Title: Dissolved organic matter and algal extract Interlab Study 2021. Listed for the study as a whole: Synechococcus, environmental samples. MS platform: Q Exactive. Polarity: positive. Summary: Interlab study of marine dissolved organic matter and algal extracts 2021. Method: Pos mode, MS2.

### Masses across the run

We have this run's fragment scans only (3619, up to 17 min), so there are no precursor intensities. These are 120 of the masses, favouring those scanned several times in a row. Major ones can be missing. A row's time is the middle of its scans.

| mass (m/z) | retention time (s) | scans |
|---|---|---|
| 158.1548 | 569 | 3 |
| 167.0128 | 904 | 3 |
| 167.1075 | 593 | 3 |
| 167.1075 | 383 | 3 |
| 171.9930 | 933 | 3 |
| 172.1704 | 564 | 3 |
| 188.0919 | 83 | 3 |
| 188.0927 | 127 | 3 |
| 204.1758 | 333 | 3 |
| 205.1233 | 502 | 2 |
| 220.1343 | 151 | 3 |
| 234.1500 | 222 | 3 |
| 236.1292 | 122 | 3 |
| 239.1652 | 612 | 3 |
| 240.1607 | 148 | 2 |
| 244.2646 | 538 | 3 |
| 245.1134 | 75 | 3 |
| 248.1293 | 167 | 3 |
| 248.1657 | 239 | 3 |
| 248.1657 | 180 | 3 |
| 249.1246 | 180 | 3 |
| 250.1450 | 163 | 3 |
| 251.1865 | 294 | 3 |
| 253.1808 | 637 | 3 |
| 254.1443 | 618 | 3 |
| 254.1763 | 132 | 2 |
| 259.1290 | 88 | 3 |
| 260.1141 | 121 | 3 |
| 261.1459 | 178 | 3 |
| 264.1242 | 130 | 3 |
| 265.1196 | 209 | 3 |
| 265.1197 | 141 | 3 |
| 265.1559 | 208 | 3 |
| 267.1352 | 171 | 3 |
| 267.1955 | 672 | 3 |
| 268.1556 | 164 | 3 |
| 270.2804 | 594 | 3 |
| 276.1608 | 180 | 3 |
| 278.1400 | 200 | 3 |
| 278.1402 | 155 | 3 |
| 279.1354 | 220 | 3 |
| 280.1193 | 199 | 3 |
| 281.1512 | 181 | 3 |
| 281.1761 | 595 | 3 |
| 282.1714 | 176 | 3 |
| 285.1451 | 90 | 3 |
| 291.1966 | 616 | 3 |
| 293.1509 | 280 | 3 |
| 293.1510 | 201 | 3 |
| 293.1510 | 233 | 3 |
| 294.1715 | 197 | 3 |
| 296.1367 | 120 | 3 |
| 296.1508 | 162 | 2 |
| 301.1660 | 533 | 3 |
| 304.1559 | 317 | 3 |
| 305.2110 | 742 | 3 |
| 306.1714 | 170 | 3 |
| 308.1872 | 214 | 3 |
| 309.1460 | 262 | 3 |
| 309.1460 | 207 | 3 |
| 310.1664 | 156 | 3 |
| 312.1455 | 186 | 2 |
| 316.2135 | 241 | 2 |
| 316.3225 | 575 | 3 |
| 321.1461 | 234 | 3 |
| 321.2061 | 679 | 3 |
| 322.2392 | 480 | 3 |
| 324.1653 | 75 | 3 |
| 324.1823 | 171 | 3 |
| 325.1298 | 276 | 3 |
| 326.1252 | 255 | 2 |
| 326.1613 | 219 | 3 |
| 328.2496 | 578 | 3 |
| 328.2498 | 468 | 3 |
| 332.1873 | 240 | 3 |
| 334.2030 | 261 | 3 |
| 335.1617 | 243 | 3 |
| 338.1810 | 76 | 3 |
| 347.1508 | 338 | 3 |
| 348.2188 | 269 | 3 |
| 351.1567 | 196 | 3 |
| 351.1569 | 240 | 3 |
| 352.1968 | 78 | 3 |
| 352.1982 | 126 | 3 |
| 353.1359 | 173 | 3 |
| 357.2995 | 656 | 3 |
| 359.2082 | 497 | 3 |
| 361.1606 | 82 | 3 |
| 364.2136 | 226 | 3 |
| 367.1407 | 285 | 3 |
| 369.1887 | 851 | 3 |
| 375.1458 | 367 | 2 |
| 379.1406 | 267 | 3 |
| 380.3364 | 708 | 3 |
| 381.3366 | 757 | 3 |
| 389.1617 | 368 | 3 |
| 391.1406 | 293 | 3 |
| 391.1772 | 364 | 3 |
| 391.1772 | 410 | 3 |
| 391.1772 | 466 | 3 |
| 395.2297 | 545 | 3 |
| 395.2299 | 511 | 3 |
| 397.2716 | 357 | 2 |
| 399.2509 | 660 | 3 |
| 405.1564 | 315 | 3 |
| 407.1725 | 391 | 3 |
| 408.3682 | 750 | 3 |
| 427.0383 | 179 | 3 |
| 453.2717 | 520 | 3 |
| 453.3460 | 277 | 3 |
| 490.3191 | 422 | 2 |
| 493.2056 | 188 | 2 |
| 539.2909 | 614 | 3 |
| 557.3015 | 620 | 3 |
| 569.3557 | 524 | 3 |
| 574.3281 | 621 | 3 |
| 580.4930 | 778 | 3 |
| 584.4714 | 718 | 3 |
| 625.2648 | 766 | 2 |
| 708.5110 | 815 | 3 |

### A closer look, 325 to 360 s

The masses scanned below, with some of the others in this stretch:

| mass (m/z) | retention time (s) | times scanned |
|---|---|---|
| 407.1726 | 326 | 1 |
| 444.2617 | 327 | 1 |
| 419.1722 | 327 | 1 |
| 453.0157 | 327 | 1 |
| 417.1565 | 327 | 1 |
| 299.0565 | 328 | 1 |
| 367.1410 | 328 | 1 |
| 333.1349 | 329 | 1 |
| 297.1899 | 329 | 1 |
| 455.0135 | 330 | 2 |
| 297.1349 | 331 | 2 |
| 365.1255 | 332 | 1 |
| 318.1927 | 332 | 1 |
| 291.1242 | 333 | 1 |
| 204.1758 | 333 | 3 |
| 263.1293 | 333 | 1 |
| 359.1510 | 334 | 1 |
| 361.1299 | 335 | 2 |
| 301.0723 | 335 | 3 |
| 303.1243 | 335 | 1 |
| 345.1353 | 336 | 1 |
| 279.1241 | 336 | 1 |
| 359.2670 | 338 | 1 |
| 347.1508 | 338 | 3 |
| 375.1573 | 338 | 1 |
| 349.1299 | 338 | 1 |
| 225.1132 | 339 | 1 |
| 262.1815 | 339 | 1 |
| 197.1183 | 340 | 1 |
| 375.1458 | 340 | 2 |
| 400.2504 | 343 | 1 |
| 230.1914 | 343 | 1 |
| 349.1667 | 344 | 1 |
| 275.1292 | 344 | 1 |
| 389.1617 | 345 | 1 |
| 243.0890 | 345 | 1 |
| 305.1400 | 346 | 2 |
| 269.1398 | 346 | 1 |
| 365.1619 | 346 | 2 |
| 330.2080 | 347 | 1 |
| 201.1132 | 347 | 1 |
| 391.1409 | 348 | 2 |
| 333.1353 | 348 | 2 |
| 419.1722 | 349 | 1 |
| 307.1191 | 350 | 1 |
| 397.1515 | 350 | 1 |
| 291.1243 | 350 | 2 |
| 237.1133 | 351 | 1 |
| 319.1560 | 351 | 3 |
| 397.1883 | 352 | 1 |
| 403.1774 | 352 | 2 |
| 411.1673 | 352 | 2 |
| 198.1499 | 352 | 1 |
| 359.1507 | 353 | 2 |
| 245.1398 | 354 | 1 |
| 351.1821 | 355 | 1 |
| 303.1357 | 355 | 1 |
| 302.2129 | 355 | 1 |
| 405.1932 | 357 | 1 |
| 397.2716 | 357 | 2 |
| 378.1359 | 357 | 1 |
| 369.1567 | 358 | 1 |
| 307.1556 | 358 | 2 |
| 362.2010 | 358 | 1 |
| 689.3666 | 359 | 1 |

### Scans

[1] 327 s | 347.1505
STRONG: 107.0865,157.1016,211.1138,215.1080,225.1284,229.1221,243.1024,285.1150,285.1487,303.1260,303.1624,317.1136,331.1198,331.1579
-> Ion C19H23O6+, likely [M+H]+ of C19H22O6; structure open.
Fragment ions: m/z 107.0865 C8H11+; m/z 157.1016 C12H13+; m/z 211.1138 C15H15O+; m/z 215.1080 C14H15O2+; m/z 225.1284 C16H17O+; m/z 243.1024 C15H15O3+; m/z 285.1150 C17H17O4+; m/z 285.1487 C18H21O3+; m/z 303.1260 C17H19O5+; m/z 303.1624 C18H23O4+; m/z 331.1198 C18H19O6+

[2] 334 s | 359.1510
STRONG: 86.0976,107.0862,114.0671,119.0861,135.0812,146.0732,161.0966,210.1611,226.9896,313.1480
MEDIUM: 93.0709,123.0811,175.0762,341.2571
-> Fragments with one fitting formula: 119.0861 C9H11+, 107.0862 C8H11+, 93.0709 C7H9+, 86.0976 C5H12N+. No confident formula. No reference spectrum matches.

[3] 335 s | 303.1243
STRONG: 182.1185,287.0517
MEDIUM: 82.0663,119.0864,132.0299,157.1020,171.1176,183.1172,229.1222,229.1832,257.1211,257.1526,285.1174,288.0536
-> Tentative composition C17H19O5+. Possibly formed in the source.

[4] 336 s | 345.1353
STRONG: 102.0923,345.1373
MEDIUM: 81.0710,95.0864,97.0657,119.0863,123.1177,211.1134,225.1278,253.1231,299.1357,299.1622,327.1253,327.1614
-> Tentative composition C19H21O6+.
Fragment ions: m/z 81.0710 C6H9+; m/z 95.0864 C7H11+; m/z 97.0657 C6H9O+; m/z 119.0863 C9H11+; m/z 123.1177 C9H15+; m/z 211.1134 C15H15O+; m/z 225.1278 C16H17O+; m/z 253.1231 C17H17O2+; m/z 327.1253 C19H19O5+; m/z 345.1373 C19H21O6+ precursor

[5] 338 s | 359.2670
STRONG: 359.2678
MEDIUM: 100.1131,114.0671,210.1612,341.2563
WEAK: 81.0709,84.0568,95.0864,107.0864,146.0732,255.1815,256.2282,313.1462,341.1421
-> Tentative composition C17H35N4O4+.
Fragment ions: m/z 81.0709 C6H9+; m/z 84.0568 C3H6N3+; m/z 95.0864 C7H11+; m/z 100.1131 C6H14N+; m/z 107.0864 C8H11+; m/z 114.0671 C4H8N3O+; m/z 210.1612 C11H20N3O+; m/z 256.2282 C15H30NO2+; m/z 341.2563 C17H33N4O3+; m/z 359.2678 C17H35N4O4+ precursor

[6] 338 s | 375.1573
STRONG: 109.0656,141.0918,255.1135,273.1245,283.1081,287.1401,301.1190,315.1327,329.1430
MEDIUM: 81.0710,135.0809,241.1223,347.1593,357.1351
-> Fragments with one fitting formula: 109.0656 C7H9O+, 81.0710 C6H9+. Formula candidates: C19H23N2O6+, score 0.25. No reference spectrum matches.

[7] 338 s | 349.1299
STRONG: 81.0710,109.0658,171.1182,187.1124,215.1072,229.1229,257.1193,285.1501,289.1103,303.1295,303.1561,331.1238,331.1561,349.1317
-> Tentative composition C18H21O7+.
Fragment ions: m/z 81.0710 C6H9+; m/z 109.0658 C7H9O+; m/z 171.1182 C13H15+; m/z 187.1124 C13H15O+; m/z 215.1072 C14H15O2+; m/z 229.1229 C15H17O2+; m/z 257.1193 C16H17O3+; m/z 289.1103 C16H17O5+; m/z 349.1317 C18H21O7+ precursor

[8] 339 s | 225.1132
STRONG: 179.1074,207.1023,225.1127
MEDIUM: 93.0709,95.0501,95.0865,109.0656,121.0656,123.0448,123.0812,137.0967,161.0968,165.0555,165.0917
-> Ion formula C12H17O4+; adduct and structure open.
Fragment ions: m/z 93.0709 C7H9+; m/z 95.0501 C6H7O+; m/z 95.0865 C7H11+; m/z 109.0656 C7H9O+; m/z 121.0656 C8H9O+; m/z 123.0448 C7H7O2+; m/z 137.0967 C9H13O+; m/z 161.0968 C11H13O+; m/z 165.0555 C9H9O3+; m/z 165.0917 C10H13O2+; m/z 179.1074 C11H15O2+; m/z 207.1023 C12H15O3+; m/z 225.1127 C12H17O4+ precursor

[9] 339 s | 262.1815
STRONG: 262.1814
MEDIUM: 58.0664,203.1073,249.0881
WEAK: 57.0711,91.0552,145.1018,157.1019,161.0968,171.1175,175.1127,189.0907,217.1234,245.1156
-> Ion formula C16H24NO2+; adduct and structure open.
Fragment ions: m/z 57.0711 C4H9+; m/z 91.0552 C7H7+; m/z 145.1018 C11H13+; m/z 157.1019 C12H13+; m/z 161.0968 C11H13O+; m/z 171.1175 C13H15+; m/z 175.1127 C12H15O+; m/z 203.1073 C13H15O2+; m/z 217.1234 C14H17O2+; m/z 262.1814 C16H24NO2+ precursor

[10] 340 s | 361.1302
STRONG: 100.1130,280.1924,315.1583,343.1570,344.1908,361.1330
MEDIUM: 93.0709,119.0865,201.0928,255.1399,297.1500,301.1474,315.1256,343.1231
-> Ion C19H21O7+, likely [M+H]+ of C19H20O7; structure open.
Fragment ions: m/z 93.0709 C7H9+; m/z 119.0865 C9H11+; m/z 201.0928 C13H13O2+; m/z 255.1399 C17H19O2+; m/z 315.1256 C18H19O5+; m/z 361.1330 C19H21O7+ precursor

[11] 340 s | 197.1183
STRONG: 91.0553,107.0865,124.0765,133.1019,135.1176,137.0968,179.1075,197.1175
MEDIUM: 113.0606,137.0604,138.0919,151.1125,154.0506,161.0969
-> [M+H]+ of C11H16O3, probably Loliolide, CC1(C)CC(O)CC2(C)OC(=O)C=C12.
Fragment ions: m/z 91.0553 C7H7+; m/z 107.0865 C8H11+; m/z 113.0606 C6H9O2+; m/z 135.1176 C10H15+; m/z 137.0604 C8H9O2+; m/z 137.0968 C9H13O+; m/z 151.1125 C10H15O+; m/z 161.0969 C11H13O+; m/z 179.1075 C11H15O2+; m/z 197.1175 C11H17O3+ precursor
Ranked candidates for C11H16O3 [M+H]+: Loliolide, CC1(C)CC(O)CC2(C)OC(=O)C=C12 (0.78); none of these (0.22)

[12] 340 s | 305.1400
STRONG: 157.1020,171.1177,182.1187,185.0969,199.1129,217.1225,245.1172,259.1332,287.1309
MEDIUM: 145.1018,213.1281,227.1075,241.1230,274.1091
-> Losses from the precursor: H2O to 287.1309, CH2O2 + H2O to 241.1230. Fragments with one fitting formula: 171.1177 C13H15+, 157.1020 C12H13+, 145.1018 C11H13+. No confident formula. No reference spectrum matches.

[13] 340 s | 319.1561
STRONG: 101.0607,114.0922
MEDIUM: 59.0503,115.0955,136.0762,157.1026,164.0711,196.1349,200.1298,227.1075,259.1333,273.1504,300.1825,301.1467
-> Ion C18H23O5+, likely [M+H]+ of C18H22O5; structure open.

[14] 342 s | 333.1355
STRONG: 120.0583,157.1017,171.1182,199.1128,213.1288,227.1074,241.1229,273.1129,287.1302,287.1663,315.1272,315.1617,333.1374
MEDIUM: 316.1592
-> Tentative composition C18H21O6+.
Fragment ions: m/z 120.0583 C8H8O+•; m/z 157.1017 C12H13+; m/z 171.1182 C13H15+; m/z 199.1128 C14H15O+; m/z 213.1288 C15H17O+; m/z 227.1074 C15H15O2+; m/z 241.1229 C16H17O2+; m/z 273.1129 C16H17O4+; m/z 287.1302 C17H19O4+; m/z 333.1374 C18H21O6+ precursor

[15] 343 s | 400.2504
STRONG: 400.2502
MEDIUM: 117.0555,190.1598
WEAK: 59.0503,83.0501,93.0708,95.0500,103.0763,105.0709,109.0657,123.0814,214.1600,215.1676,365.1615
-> Tentative composition C24H34NO4+. A better scan would help confirm this.
Fragment ions: m/z 59.0503 C3H7O+; m/z 83.0501 C5H7O+; m/z 93.0708 C7H9+; m/z 95.0500 C6H7O+; m/z 103.0763 C5H11O2+; m/z 105.0709 C8H9+; m/z 109.0657 C7H9O+; m/z 117.0555 C5H9O3+; m/z 190.1598 C13H20N+; m/z 214.1600 C15H20N+; m/z 215.1676 C15H21N+•; m/z 400.2502 C24H34NO4+ precursor

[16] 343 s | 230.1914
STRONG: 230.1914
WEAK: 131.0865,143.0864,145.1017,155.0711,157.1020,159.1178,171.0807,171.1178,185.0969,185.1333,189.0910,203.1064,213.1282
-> Tentative composition C16H24N+.
Fragment ions: m/z 131.0865 C10H11+; m/z 143.0864 C11H11+; m/z 145.1017 C11H13+; m/z 157.1020 C12H13+; m/z 159.1178 C12H15+; m/z 171.1178 C13H15+; m/z 185.1333 C14H17+; m/z 230.1914 C16H24N+ precursor

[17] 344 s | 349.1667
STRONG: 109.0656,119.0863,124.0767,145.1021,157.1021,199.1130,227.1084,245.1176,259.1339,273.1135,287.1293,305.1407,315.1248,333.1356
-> Ion C19H25O6+, likely [M+H]+ of C19H24O6; structure open.
Fragment ions: m/z 109.0656 C7H9O+; m/z 119.0863 C9H11+; m/z 145.1021 C11H13+; m/z 157.1021 C12H13+; m/z 199.1130 C14H15O+; m/z 227.1084 C15H15O2+; m/z 245.1176 C15H17O3+; m/z 259.1339 C16H19O3+; m/z 273.1135 C16H17O4+; m/z 287.1293 C17H19O4+; m/z 305.1407 C17H21O5+; m/z 315.1248 C18H19O5+; m/z 333.1356 C18H21O6+

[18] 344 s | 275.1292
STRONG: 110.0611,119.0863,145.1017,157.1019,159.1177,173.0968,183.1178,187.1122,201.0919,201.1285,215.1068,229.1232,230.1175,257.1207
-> Ion formula C16H19O4+; adduct and structure open.
Fragment ions: m/z 119.0863 C9H11+; m/z 145.1017 C11H13+; m/z 157.1019 C12H13+; m/z 159.1177 C12H15+; m/z 173.0968 C12H13O+; m/z 183.1178 C14H15+; m/z 187.1122 C13H15O+; m/z 201.0919 C13H13O2+; m/z 201.1285 C14H17O+; m/z 215.1068 C14H15O2+; m/z 229.1232 C15H17O2+

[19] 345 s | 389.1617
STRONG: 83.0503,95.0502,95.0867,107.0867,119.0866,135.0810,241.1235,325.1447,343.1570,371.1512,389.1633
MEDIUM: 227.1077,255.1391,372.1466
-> Ion C21H25O7+, likely [M+H]+ of C21H24O7; structure open.
Fragment ions: m/z 83.0503 C5H7O+; m/z 95.0502 C6H7O+; m/z 95.0867 C7H11+; m/z 107.0867 C8H11+; m/z 119.0866 C9H11+; m/z 227.1077 C15H15O2+; m/z 241.1235 C16H17O2+; m/z 255.1391 C17H19O2+; m/z 325.1447 C20H21O4+; m/z 343.1570 C20H23O5+; m/z 371.1512 C21H23O6+; m/z 389.1633 C21H25O7+ precursor
Ranked candidates for C21H24O7 [M+H]+: 11,12-Epoxypukalide, C=C(C)C1CCC23OC2C(CC2(C)OC2c2cc(C(=O)OC)c(o2)C1)OC3=O (0.15); Basiliolide B, C=CC1(C)CCC2C(C)(C(=O)OC)C3C=C4C=C(OC)OC(=O)C1C42OC3=O (0.03); none of these (0.82)

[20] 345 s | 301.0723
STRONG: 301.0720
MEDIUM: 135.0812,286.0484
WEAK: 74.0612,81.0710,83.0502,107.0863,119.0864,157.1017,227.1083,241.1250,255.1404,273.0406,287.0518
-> Ion formula C16H13O6+; adduct and structure open.

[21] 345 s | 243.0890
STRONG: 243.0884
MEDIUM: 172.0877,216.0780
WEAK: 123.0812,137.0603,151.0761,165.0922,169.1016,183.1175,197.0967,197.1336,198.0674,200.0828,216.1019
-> [M+H]+ of C12H10N4O2; probably lumichrome, Cc1cc2nc3[nH]c(=O)[nH]c(=O)c3nc2cc1C or a near isomer. Likely class: Pteridines and derivatives.
Fragment ions: m/z 137.0603 C8H9O2+; m/z 172.0877 C10H10N3+; m/z 198.0674 C11H8N3O+; m/z 200.0828 C11H10N3O+; m/z 216.0780 C11H10N3O2+; m/z 243.0884 C12H11N4O2+ precursor
Ranked candidates for C12H10N4O2 [M+H]+: lumichrome, Cc1cc2nc3[nH]c(=O)[nH]c(=O)c3nc2cc1C (0.25); none of these (0.75)

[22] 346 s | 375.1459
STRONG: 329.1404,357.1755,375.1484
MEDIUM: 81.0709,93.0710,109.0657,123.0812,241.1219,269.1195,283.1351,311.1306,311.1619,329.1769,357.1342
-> Ion C20H23O7+, likely [M+H]+ of C20H22O7; structure open.
Fragment ions: m/z 81.0709 C6H9+; m/z 93.0710 C7H9+; m/z 109.0657 C7H9O+; m/z 269.1195 C17H17O3+; m/z 283.1351 C18H19O3+; m/z 311.1306 C19H19O4+; m/z 329.1404 C19H21O5+; m/z 357.1342 C20H21O6+; m/z 375.1484 C20H23O7+ precursor

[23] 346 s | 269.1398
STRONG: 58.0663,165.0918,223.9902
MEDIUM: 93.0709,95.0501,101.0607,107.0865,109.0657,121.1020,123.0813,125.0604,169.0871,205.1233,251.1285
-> Ion formula C14H21O5+; adduct and structure open.
Fragment ions: m/z 93.0709 C7H9+; m/z 95.0501 C6H7O+; m/z 101.0607 C5H9O2+; m/z 107.0865 C8H11+; m/z 109.0657 C7H9O+; m/z 125.0604 C7H9O2+; m/z 165.0918 C10H13O2+; m/z 169.0871 C9H13O3+; m/z 205.1233 C13H17O2+; m/z 251.1285 C14H19O4+

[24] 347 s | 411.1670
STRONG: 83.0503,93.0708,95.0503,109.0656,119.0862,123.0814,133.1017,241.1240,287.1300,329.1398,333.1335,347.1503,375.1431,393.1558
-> Ion C20H27O9+, likely [M+H]+ of C20H26O9; structure open.
Fragment ions: m/z 83.0503 C5H7O+; m/z 93.0708 C7H9+; m/z 95.0503 C6H7O+; m/z 109.0656 C7H9O+; m/z 119.0862 C9H11+; m/z 241.1240 C16H17O2+; m/z 287.1300 C17H19O4+; m/z 329.1398 C19H21O5+; m/z 333.1335 C18H21O6+; m/z 347.1503 C19H23O6+; m/z 393.1558 C20H25O8+

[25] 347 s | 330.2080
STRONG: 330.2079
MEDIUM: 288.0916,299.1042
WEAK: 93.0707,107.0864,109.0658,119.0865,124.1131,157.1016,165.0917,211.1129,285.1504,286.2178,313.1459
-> Tentative composition C20H28NO3+.
Fragment ions: m/z 93.0707 C7H9+; m/z 107.0864 C8H11+; m/z 109.0658 C7H9O+; m/z 119.0865 C9H11+; m/z 157.1016 C12H13+; m/z 165.0917 C10H13O2+; m/z 211.1129 C15H15O+; m/z 285.1504 C18H21O3+; m/z 286.2178 C19H28NO+; m/z 330.2079 C20H28NO3+ precursor

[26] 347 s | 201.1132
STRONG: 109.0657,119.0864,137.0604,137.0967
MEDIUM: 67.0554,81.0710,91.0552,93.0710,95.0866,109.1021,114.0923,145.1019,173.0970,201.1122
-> Ion formula C10H17O4+; adduct and structure open.
Fragment ions: m/z 67.0554 C5H7+; m/z 81.0710 C6H9+; m/z 91.0552 C7H7+; m/z 93.0710 C7H9+; m/z 95.0866 C7H11+; m/z 109.0657 C7H9O+; m/z 109.1021 C8H13+; m/z 119.0864 C9H11+; m/z 137.0604 C8H9O2+; m/z 137.0967 C9H13O+; m/z 201.1122 C10H17O4+ precursor

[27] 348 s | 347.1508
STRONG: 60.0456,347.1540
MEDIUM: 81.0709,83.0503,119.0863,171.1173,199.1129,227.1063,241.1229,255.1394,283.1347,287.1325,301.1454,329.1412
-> Losses from the precursor: H2O to 329.1412, CH2O2 to 301.1454, CH2O2 + H2O to 283.1347, C6H8O6 to 171.1173. Fragments with one fitting formula: 171.1173 C13H15+, 119.0863 C9H11+, 83.0503 C5H7O+, 81.0709 C6H9+, 60.0456 C2H6NO+. Formula candidates: C20H19N4O2+, score 0.15. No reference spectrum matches.

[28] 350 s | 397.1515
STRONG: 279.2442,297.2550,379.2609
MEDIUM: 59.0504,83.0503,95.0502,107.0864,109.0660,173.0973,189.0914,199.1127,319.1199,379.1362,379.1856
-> Ion C19H25O9+, likely [M+H]+ of C19H24O9; structure open.
Fragment ions: m/z 59.0504 C3H7O+; m/z 83.0503 C5H7O+; m/z 95.0502 C6H7O+; m/z 107.0864 C8H11+; m/z 109.0660 C7H9O+; m/z 173.0973 C12H13O+; m/z 189.0914 C12H13O2+; m/z 199.1127 C14H15O+; m/z 319.1199 C17H19O6+

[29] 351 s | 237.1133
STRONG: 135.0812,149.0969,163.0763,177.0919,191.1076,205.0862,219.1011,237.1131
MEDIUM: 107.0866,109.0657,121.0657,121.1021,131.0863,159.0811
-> Ion formula C13H17O4+; adduct and structure open.
Fragment ions: m/z 107.0866 C8H11+; m/z 109.0657 C7H9O+; m/z 121.0657 C8H9O+; m/z 131.0863 C10H11+; m/z 149.0969 C10H13O+; m/z 159.0811 C11H11O+; m/z 163.0763 C10H11O2+; m/z 177.0919 C11H13O2+; m/z 191.1076 C12H15O2+; m/z 205.0862 C12H13O3+; m/z 237.1131 C13H17O4+ precursor

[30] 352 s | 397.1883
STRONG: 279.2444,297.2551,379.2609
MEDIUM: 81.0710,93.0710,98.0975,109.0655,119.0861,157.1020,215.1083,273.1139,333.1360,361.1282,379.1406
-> Fragments with one fitting formula: 157.1020 C12H13+, 119.0861 C9H11+, 109.0655 C7H9O+, 98.0975 C6H12N+, 93.0710 C7H9+, 81.0710 C6H9+. No confident formula. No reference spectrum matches.

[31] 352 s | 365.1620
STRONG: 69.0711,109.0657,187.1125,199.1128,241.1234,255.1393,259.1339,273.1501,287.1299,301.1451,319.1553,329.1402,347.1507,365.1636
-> Ion C19H25O7+, likely [M+H]+ of C19H24O7; structure open.
Fragment ions: m/z 69.0711 C5H9+; m/z 109.0657 C7H9O+; m/z 187.1125 C13H15O+; m/z 199.1128 C14H15O+; m/z 241.1234 C16H17O2+; m/z 255.1393 C17H19O2+; m/z 259.1339 C16H19O3+; m/z 273.1501 C17H21O3+; m/z 287.1299 C17H19O4+; m/z 301.1451 C18H21O4+; m/z 319.1553 C18H23O5+; m/z 329.1402 C19H21O5+; m/z 347.1507 C19H23O6+; m/z 365.1636 C19H25O7+ precursor

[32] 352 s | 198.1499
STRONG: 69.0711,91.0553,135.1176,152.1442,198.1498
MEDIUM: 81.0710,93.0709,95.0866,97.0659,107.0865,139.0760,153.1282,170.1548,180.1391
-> Ion formula C11H20NO2+; adduct and structure open.
Fragment ions: m/z 69.0711 C5H9+; m/z 81.0710 C6H9+; m/z 91.0553 C7H7+; m/z 93.0709 C7H9+; m/z 95.0866 C7H11+; m/z 97.0659 C6H9O+; m/z 107.0865 C8H11+; m/z 135.1176 C10H15+; m/z 139.0760 C8H11O2+; m/z 152.1442 C10H18N+; m/z 153.1282 C10H17O+; m/z 170.1548 C10H20NO+; m/z 180.1391 C11H18NO+; m/z 198.1498 C11H20NO2+ precursor

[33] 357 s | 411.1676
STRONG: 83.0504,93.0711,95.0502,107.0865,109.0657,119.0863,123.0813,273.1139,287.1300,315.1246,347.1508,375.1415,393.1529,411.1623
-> Tentative composition C20H27O9+.
Fragment ions: m/z 83.0504 C5H7O+; m/z 93.0711 C7H9+; m/z 95.0502 C6H7O+; m/z 107.0865 C8H11+; m/z 109.0657 C7H9O+; m/z 119.0863 C9H11+; m/z 273.1139 C16H17O4+; m/z 287.1300 C17H19O4+; m/z 315.1246 C18H19O5+; m/z 347.1508 C19H23O6+

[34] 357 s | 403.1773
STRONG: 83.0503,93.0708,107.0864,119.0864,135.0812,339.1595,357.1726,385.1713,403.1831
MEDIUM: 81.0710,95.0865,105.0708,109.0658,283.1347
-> Ion C22H27O7+, likely [M+H]+ of C22H26O7; structure open.
Fragment ions: m/z 81.0710 C6H9+; m/z 83.0503 C5H7O+; m/z 93.0708 C7H9+; m/z 95.0865 C7H11+; m/z 105.0708 C8H9+; m/z 107.0864 C8H11+; m/z 109.0658 C7H9O+; m/z 119.0864 C9H11+; m/z 283.1347 C18H19O3+; m/z 339.1595 C21H23O4+; m/z 357.1726 C21H25O5+

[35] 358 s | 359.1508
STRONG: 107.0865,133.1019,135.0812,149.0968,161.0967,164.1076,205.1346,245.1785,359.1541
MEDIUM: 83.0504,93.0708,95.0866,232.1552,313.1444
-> Ion C20H23O6+, likely [M+H]+ of C20H22O6; structure open.
Fragment ions: m/z 83.0504 C5H7O+; m/z 93.0708 C7H9+; m/z 95.0866 C7H11+; m/z 107.0865 C8H11+; m/z 149.0968 C10H13O+; m/z 161.0967 C11H13O+; m/z 313.1444 C19H21O4+; m/z 359.1541 C20H23O6+ precursor

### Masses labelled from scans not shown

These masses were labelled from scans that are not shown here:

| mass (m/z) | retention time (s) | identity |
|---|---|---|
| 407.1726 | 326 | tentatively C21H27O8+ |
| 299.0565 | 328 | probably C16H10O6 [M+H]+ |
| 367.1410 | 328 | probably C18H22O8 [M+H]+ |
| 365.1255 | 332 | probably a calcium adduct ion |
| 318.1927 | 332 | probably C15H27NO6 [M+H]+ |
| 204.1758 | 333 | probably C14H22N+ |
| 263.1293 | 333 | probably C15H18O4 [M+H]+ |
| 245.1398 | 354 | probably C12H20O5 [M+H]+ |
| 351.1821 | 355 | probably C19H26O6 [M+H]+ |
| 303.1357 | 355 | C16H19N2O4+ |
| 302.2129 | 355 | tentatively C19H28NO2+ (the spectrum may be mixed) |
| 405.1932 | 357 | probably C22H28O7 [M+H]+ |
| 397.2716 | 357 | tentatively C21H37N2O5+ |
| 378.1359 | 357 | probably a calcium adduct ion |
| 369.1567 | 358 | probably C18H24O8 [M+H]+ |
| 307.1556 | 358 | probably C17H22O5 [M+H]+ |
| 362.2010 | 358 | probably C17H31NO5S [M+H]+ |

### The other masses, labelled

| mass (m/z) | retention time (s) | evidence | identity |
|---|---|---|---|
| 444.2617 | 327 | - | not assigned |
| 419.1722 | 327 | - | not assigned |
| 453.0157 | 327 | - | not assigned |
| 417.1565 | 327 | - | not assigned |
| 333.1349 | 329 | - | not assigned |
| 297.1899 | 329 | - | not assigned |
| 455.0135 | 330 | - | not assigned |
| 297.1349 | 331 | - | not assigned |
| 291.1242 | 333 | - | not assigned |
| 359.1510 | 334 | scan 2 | not assigned |
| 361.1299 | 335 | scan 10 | probably C19H20O7 [M+H]+ |
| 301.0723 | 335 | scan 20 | probably C16H13O6+ |
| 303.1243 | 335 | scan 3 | tentatively C17H19O5+ |
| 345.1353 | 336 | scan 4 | tentatively C19H21O6+ |
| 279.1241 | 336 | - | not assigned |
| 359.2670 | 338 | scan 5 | tentatively C17H35N4O4+ |
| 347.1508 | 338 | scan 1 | probably C19H22O6 [M+H]+ |
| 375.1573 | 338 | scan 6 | not assigned |
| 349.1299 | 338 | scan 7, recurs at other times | tentatively C18H21O7+ (perhaps background, or a peak's tail) |
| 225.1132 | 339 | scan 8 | C12H17O4+ |
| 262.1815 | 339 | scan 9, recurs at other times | C16H24NO2+ (perhaps background, or a peak's tail) |
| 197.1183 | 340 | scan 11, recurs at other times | likely Loliolide, C11H16O3 [M+H]+ (perhaps background, or a peak's tail) |
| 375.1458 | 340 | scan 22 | probably C20H22O7 [M+H]+ |
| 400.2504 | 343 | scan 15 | tentatively C24H34NO4+ |
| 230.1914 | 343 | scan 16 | tentatively C16H24N+ |
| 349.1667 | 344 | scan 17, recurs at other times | probably C19H24O6 [M+H]+ (perhaps background, or a peak's tail) |
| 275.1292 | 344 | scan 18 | C16H19O4+ |
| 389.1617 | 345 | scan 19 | probably C21H24O7 [M+H]+ |
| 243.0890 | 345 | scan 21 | likely lumichrome or an isomer, C12H10N4O2 [M+H]+ |
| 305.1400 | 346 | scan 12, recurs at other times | not assigned (perhaps background, or a peak's tail) |
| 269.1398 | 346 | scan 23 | C14H21O5+ |
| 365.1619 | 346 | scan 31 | probably C19H24O7 [M+H]+ |
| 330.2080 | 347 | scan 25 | tentatively C20H28NO3+ |
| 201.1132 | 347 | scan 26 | C10H17O4+ |
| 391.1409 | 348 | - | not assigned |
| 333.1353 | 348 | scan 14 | tentatively C18H21O6+ |
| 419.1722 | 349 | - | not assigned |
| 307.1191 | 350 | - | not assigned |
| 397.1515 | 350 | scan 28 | probably C19H24O9 [M+H]+ |
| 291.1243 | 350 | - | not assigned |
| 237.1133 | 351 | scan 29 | C13H17O4+ |
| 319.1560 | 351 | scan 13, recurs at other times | probably C18H22O5 [M+H]+ (perhaps background, or a peak's tail) |
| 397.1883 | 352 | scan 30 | not assigned |
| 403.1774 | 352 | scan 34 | probably C22H26O7 [M+H]+ |
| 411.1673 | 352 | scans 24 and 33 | probably C20H26O9 [M+H]+ |
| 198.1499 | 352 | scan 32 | C11H20NO2+ |
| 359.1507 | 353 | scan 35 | probably C20H22O6 [M+H]+ |
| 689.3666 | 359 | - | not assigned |